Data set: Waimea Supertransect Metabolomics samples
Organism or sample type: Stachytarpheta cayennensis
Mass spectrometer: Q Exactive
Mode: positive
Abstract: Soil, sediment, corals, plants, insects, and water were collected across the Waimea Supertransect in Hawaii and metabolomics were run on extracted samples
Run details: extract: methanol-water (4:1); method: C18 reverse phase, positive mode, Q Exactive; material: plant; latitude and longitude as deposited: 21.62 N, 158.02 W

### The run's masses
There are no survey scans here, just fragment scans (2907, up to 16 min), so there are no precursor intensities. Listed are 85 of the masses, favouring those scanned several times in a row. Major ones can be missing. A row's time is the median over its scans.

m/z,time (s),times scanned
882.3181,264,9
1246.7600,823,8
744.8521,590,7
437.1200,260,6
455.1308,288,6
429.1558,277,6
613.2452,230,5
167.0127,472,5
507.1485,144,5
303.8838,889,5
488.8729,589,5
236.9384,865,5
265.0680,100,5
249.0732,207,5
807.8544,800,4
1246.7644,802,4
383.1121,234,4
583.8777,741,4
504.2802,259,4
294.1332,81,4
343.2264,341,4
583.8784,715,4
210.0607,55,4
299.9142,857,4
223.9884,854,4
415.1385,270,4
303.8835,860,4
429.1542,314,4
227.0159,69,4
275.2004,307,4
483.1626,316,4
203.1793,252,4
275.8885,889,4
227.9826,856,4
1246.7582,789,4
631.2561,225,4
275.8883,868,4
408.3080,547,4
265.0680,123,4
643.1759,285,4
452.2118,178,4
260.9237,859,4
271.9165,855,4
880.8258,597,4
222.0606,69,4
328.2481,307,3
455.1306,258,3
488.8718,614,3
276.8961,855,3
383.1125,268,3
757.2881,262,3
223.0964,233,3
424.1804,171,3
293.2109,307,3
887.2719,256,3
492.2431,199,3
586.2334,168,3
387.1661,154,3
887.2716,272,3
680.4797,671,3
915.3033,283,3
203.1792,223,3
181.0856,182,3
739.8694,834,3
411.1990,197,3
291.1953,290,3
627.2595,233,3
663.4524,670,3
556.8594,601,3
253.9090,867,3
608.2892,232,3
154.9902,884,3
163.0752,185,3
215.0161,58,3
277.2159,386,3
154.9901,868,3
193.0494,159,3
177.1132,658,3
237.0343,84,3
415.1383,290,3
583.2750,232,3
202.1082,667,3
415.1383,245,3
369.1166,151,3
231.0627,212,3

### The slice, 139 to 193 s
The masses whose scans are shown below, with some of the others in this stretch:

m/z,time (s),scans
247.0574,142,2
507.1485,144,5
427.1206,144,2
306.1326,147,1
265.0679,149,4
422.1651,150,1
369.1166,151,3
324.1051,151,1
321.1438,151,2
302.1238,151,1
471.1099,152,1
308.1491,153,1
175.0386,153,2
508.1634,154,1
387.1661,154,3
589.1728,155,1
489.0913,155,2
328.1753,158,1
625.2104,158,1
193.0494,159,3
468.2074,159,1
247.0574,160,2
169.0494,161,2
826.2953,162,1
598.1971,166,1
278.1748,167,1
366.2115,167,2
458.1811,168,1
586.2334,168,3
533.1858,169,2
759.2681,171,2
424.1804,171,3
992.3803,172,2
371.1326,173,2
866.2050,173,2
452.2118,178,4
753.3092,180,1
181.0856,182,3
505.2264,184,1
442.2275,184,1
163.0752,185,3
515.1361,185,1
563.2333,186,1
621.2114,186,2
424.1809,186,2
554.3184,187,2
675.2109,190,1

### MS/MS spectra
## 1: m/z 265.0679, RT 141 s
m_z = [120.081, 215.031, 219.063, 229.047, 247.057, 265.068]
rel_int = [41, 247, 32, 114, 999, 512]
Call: Tentative composition C11H14NaO6+. Estimated probability 0.68.
Peak formulas, by exact mass:
247.057: C11H12NaO5+ loss of H2O
265.068: C11H14NaO6+ precursor
Candidates for C11H14O6 [M+Na]+, with the chance of each:
11% COC(=O)C1=COC(O)C2C(CO)=CCC12O (in silico)
6% COC(=O)C1=COC(O)=C2C(C)(O)CCC12O
6% COC(=O)C1=COC(O)C2C(C)=CC(O)C12O
5% COC(=O)C1=COC(O)C2C1C=CC2(O)CO
72% none of these

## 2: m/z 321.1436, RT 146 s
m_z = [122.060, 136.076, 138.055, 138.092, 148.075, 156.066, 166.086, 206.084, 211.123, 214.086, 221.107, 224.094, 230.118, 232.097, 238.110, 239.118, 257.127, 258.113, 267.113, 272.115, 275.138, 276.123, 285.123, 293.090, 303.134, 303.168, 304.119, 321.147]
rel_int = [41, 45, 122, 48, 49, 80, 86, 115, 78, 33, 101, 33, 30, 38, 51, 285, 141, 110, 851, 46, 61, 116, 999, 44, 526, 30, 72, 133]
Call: [M+H]+ of C16H20N2O5; a weak lead is Cc1ncc(CO)c(Cc2nc(C)c(O)c(CO)c2CO)c1O or something close to it. Estimated probability 0.51. Likely class: Pyridines and derivatives.
Peak formulas, by exact mass:
122.060: C7H8NO+ loss of C9H13NO4
136.076: C8H10NO+ loss of C8H11NO4
138.055: C7H8NO2+ loss of C9H13NO3
138.092: C8H12NO+ loss of C8H9NO4
148.075: C9H10NO+ loss of C7H11NO4
156.066: C7H10NO3+ loss of C9H11NO2
166.086: C9H12NO2+ loss of C7H9NO3
206.084: C14H10N2+•
211.123: C14H15N2+ loss of C2H6O5
221.107: C15H13N2+
239.118: C15H15N2O+
257.127: C12H19NO5+•
258.113: C15H16NO3+ loss of CH5NO2
267.113: C16H15N2O2+ loss of 3 H2O
276.123: C15H18NO4+ loss of CH3NO
285.123: C16H17N2O3+ loss of 2 H2O
303.134: C16H19N2O4+ loss of H2O
304.119: C16H18NO5+ loss of NH3
321.147: C16H21N2O5+ precursor
Candidates for C16H20N2O5 [M+H]+, with the chance of each:
32% Cc1ncc(CO)c(Cc2nc(C)c(O)c(CO)c2CO)c1O
5% Cc1ncc(CO)c(CO)c1Oc1c(C)ncc(CO)c1CO
4% Cc1ncc(Cc2nc(C)c(O)c(CO)c2CO)c(CO)c1O
59% none of these

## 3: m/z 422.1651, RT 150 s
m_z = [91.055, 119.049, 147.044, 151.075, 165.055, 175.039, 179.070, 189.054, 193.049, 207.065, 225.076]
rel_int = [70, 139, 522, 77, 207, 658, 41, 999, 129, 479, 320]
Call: [M+NH4]+ of C17H24O11; a weak lead is gardenoside, COC(=O)C1=COC(OC2OC(CO)C(O)C(O)C2O)C2C1C=CC2(O)CO or something close to it. Estimated probability 0.58.
Peak formulas, by exact mass:
91.055: C7H7+
119.049: C8H7O+
147.044: C9H7O2+
151.075: C9H11O2+
165.055: C9H9O3+
175.039: C10H7O3+
179.070: C10H11O3+
189.054: C11H9O3+
193.049: C10H9O4+
207.065: C11H11O4+
225.076: C11H13O5+ loss of C6H15NO6

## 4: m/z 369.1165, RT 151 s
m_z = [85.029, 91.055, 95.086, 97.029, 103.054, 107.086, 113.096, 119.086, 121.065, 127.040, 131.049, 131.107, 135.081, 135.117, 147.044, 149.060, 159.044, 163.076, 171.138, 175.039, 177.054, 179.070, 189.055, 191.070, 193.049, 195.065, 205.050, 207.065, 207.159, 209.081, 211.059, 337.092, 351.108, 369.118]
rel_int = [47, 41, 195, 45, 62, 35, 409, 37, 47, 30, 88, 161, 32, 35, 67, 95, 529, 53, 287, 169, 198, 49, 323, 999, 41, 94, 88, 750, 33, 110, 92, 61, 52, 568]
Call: Tentative composition C17H21O9+. A better scan would help confirm this. Estimated probability 0.72.
Peak formulas, by exact mass:
85.029: C4H5O2+
91.055: C7H7+
95.086: C7H11+
97.029: C5H5O2+
103.054: C8H7+
113.096: C7H13O+
121.065: C8H9O+
131.049: C9H7O+
131.107: C7H15O2+
147.044: C9H7O2+
149.060: C9H9O2+
159.044: C10H7O2+
163.076: C10H11O2+
175.039: C10H7O3+ loss of C7H14O6
177.054: C10H9O3+ loss of C7H12O6
179.070: C10H11O3+ loss of C7H10O6
189.055: C11H9O3+ loss of C6H12O6
191.070: C11H11O3+ loss of C6H10O6
193.049: C10H9O4+ loss of C7H12O5
195.065: C10H11O4+ loss of C7H10O5
205.050: C11H9O4+ loss of C6H12O5
207.065: C11H11O4+ loss of C6H10O5
209.081: C11H13O4+ loss of C6H8O5
337.092: C16H17O8+ loss of CH4O
351.108: C17H19O8+ loss of H2O
369.118: C17H21O9+ precursor

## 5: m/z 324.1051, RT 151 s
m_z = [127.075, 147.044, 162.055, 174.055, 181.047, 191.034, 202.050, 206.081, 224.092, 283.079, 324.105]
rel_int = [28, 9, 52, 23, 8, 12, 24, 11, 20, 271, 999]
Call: Tentative composition C13H19NNaO7+. This ion alone may not settle the call. Estimated probability 0.72.
Peak formulas, by exact mass:
127.075: C7H11O2+ loss of C6H8NNaO5
162.055: C9H8NO2+
174.055: C10H8NO2+
191.034: C10H7O4+
202.050: C11H8NO3+
206.081: C11H12NO3+
224.092: C11H14NO4+ loss of C2H5NaO3
283.079: C11H16NaO7+ loss of C2H3N
324.105: C13H19NNaO7+ precursor

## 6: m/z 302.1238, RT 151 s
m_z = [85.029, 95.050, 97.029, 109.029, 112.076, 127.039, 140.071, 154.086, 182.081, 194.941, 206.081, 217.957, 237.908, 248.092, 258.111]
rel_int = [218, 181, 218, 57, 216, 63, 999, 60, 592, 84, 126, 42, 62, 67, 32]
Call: C13H20NO7+; most likely C13H19NO7 as [M+H]+. No structure assigned. Estimated probability 0.83.
Peak formulas, by exact mass:
85.029: C4H5O2+
95.050: C6H7O+
97.029: C5H5O2+
109.029: C6H5O2+ loss of C7H15NO5
112.076: C6H10NO+ loss of C7H10O6
127.039: C6H7O3+ loss of C7H13NO4
140.071: C7H10NO2+ loss of C6H10O5
154.086: C8H12NO2+ loss of C5H8O5
182.081: C9H12NO3+ loss of C4H8O4
206.081: C11H12NO3+
248.092: C13H14NO4+ loss of 3 H2O
Candidates for C13H19NO7 [M+H]+, with the chance of each:
39% CCC1=C(C)C(=O)N(C2OC(CO)C(O)C(O)C2O)C1=O
61% none of these

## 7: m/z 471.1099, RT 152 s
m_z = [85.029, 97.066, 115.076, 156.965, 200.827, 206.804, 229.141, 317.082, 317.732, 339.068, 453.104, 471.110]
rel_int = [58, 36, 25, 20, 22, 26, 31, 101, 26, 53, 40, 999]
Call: Tentative composition C18H24NaO13+. A better scan would help confirm this.

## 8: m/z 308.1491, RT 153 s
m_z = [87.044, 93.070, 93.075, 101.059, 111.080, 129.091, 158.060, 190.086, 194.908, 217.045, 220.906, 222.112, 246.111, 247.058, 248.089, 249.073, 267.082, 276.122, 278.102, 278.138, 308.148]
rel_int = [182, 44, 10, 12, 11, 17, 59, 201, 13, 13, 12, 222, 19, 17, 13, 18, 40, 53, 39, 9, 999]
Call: Candidate ion formulas, none certain: C16H22NO5+, score 0.78. Under C16H22NO5+: assigned ions: 278.102 C14H16NO5+, 222.112 C12H16NO3+, 190.086 C11H12NO2+, 158.060 C10H8NO+, 129.091 C7H13O2+, 111.080 C7H11O+, 101.059 C5H9O2+, 93.070 C7H9+, 87.044 C4H7O2+. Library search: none.

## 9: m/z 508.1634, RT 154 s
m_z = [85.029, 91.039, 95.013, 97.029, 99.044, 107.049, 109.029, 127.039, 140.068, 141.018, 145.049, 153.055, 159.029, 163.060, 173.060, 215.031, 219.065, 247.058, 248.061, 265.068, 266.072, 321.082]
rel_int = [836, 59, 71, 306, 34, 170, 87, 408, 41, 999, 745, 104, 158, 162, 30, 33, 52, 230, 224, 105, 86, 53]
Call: Composition C20H30NO14+; not identified further. Estimated probability 0.99.
Peak formulas, by exact mass:
85.029: C4H5O2+
91.039: C3H7O3+
95.013: C5H3O2+
97.029: C5H5O2+
107.049: C7H7O+
109.029: C6H5O2+
127.039: C6H7O3+
141.018: C6H5O4+
145.049: C6H9O4+
153.055: C8H9O3+
159.029: C6H7O5+
163.060: C6H11O5+
219.065: C12H11O4+
248.061: C5H14NO10+
321.082: C12H17O10+ loss of C8H13NO4

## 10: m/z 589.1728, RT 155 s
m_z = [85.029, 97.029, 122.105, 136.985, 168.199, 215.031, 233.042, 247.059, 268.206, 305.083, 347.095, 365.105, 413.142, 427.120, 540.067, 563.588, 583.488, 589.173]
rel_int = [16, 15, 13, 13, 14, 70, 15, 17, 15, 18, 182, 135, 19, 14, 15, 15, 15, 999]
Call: C23H34NaO16+; most likely C23H34O16 as [M+Na]+. No structure assigned. Estimated probability 0.96.
Peak formulas, by exact mass:
85.029: C4H5O2+
97.029: C5H5O2+
136.985: C4H2NaO4+
215.031: C10H8NaO4+
233.042: C10H10NaO5+
247.059: C11H12NaO5+
347.095: C12H20NaO10+
365.105: C12H22NaO11+
413.142: C17H26NaO10+ loss of C6H8O6
589.173: C23H34NaO16+ precursor

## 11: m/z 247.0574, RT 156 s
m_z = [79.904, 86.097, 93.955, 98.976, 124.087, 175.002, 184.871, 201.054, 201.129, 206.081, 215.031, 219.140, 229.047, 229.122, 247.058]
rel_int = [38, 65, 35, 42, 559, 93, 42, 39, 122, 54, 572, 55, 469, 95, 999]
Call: Neutral losses: H2O to 229.047, CH4O to 215.031. Fragments with one fitting formula: 124.087 C6H10N3+. No confident formula. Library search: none.

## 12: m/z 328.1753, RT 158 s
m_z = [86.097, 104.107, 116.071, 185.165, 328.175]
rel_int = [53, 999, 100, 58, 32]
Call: Tentative composition C16H26NO6+. This ion alone may not settle the call. Estimated probability 0.58.
Peak formulas, by exact mass:
86.097: C5H12N+
104.107: C5H14NO+
116.071: C5H10NO2+
328.175: C16H26NO6+ precursor

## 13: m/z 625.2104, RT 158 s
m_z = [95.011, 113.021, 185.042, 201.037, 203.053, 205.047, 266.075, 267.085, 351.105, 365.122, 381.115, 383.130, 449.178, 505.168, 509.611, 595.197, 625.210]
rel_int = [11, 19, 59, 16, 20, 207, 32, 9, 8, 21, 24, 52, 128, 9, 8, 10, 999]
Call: C27H38NaO15+; most likely C27H38O15 as [M+Na]+. No structure assigned. Estimated probability 0.89.
Peak formulas, by exact mass:
95.011: C3H4NaO2+
113.021: C3H6NaO3+
185.042: C6H10NaO5+
201.037: C6H10NaO6+
203.053: C6H12NaO6+
205.047: C9H10NaO4+
267.085: C11H16NaO6+
351.105: C15H20NaO8+
365.122: C16H22NaO8+
381.115: C16H22NaO9+
449.178: C21H30NaO9+ loss of C6H8O6
505.168: C23H30NaO11+ loss of C4H8O4
625.210: C27H38NaO15+ precursor

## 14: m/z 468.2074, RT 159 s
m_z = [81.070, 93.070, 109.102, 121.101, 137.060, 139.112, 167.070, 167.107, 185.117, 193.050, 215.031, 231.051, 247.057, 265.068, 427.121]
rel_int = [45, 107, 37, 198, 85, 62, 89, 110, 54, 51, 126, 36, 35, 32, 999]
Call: Tentative composition C19H34NO12+. A better scan would help confirm this. Some main peaks are unassigned, so the spectrum may be mixed.

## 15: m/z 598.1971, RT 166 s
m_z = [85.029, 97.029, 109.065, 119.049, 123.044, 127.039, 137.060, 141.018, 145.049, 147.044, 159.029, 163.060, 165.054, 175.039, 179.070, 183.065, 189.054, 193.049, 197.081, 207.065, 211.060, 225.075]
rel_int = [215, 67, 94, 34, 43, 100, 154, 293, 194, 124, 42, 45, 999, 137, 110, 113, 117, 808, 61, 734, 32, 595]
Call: Composition C23H36NO17+; not identified further. Estimated probability 1.00.
Peak formulas, by exact mass:
85.029: C4H5O2+
97.029: C5H5O2+
109.065: C7H9O+
123.044: C7H7O2+
127.039: C6H7O3+
137.060: C8H9O2+
141.018: C6H5O4+
145.049: C6H9O4+
147.044: C9H7O2+
159.029: C6H7O5+
163.060: C6H11O5+
165.054: C9H9O3+
175.039: C10H7O3+
179.070: C10H11O3+
183.065: C9H11O4+
189.054: C11H9O3+
193.049: C10H9O4+
197.081: C10H13O4+
207.065: C11H11O4+
225.075: C11H13O5+

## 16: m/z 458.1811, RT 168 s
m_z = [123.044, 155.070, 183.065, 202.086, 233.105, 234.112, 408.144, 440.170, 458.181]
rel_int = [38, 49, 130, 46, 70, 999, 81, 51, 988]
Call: Tentative composition C24H28NO8+. Estimated probability 0.78.
Peak formulas, by exact mass:
155.070: C8H11O3+
183.065: C9H11O4+
202.086: C12H12NO2+
234.112: C13H16NO3+
408.144: C23H22NO6+
440.170: C24H26NO7+ loss of H2O
458.181: C24H28NO8+ precursor

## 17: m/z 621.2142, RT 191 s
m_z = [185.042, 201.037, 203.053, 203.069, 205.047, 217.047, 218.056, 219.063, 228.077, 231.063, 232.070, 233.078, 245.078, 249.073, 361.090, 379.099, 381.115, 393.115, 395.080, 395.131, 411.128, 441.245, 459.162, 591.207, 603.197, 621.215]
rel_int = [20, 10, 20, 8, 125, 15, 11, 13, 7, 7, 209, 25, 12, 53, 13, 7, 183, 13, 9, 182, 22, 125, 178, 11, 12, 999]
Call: C28H38NaO14+; most likely C28H38O14 as [M+Na]+. No structure assigned. Estimated probability 0.96.
Peak formulas, by exact mass:
185.042: C6H10NaO5+
201.037: C6H10NaO6+
203.053: C6H12NaO6+
203.069: C10H12NaO3+
205.047: C9H10NaO4+
217.047: C10H10NaO4+
219.063: C10H12NaO4+
232.070: C11H13NaO4+•
233.078: C11H14NaO4+
245.078: C12H14NaO4+
249.073: C11H14NaO5+
361.090: C16H18NaO8+
381.115: C16H22NaO9+
393.115: C17H22NaO9+
395.080: C12H20NaO13+
395.131: C17H24NaO9+
459.162: C22H28NaO9+ loss of C6H10O5
591.207: C27H36NaO13+ loss of CH2O
621.215: C28H38NaO14+ precursor
Candidates for C28H38O14 [M+Na]+, with the chance of each:
44% COc1cc(C=CCO)cc(OC)c1OC(CO)C(O)c1cc(OC)c(OC2OC(CO)C(O)C(O)C2O)c(OC)c1
4% COc1cc(C(O)C(COC2OC(CO)C(O)C(O)C2O)Oc2c(OC)cc(CC=CO)cc2OC)cc(OC)c1O
4% COc1cc(OC(CO)C(O)c2cc(OC)c(OC3OC(CO)C(O)C(O)C3O)c(OC)c2)c(OC)cc1C=CCO
48% none of these

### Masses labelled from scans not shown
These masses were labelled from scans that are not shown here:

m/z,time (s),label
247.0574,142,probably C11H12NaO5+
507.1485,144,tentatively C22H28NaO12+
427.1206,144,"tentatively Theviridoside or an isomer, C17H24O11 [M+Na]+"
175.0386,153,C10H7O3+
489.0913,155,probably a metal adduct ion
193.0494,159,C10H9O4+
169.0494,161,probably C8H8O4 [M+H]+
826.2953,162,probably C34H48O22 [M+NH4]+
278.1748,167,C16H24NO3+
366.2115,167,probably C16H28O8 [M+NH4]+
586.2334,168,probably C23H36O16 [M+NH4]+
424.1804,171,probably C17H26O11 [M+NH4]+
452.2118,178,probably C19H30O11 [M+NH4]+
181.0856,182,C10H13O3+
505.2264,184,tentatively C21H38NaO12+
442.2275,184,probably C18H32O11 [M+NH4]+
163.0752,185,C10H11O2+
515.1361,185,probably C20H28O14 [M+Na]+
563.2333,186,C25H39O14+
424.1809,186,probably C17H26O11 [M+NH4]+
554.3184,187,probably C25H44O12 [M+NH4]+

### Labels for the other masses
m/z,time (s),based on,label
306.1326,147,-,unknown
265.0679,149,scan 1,tentatively C11H14NaO6+
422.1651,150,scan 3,"tentatively gardenoside or an isomer, C17H24O11 [M+NH4]+"
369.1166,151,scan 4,tentatively C17H21O9+
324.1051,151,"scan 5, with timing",probably [M+Na]+ of the molecule that gives 302.1238 (C13H19NO7)
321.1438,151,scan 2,"tentatively Cc1ncc(CO)c(Cc2nc(C)c(O)c(CO)c2CO)c1O or an isomer, C16H20N2O5 [M+H]+"
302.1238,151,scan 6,probably C13H19NO7 [M+H]+
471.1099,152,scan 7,tentatively C18H24NaO13+
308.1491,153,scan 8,unknown
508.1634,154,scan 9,C20H30NO14+
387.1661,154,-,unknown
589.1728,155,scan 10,probably C23H34O16 [M+Na]+
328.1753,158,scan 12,tentatively C16H26NO6+
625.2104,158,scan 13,probably C27H38O15 [M+Na]+
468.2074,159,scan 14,tentatively C19H34NO12+ (the spectrum may be mixed)
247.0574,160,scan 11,unknown
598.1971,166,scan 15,C23H36NO17+
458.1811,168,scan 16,tentatively C24H28NO8+
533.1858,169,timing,probably [M+H-2H2O]+ of the molecule that gives 586.2334 (C23H36O16)
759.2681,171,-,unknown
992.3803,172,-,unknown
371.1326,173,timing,probably [M+H-2H2O]+ of the molecule that gives 424.1804 (C17H26O11)
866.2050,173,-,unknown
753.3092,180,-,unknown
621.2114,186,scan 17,probably C28H38O14 [M+Na]+
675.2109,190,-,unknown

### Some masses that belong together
- At 151 s, 2 masses probably come from one molecule, C13H19NO7: 302.1238 [M+H]+ and 324.1051 [M+Na]+.
- At 168 s, 2 masses probably come from one molecule, C23H36O16: 586.2334 [M+NH4]+ and 533.1858 [M+H-2H2O]+.
- At 171 s, 2 masses probably come from one molecule, C17H26O11: 424.1804 [M+NH4]+ and 371.1326 [M+H-2H2O]+.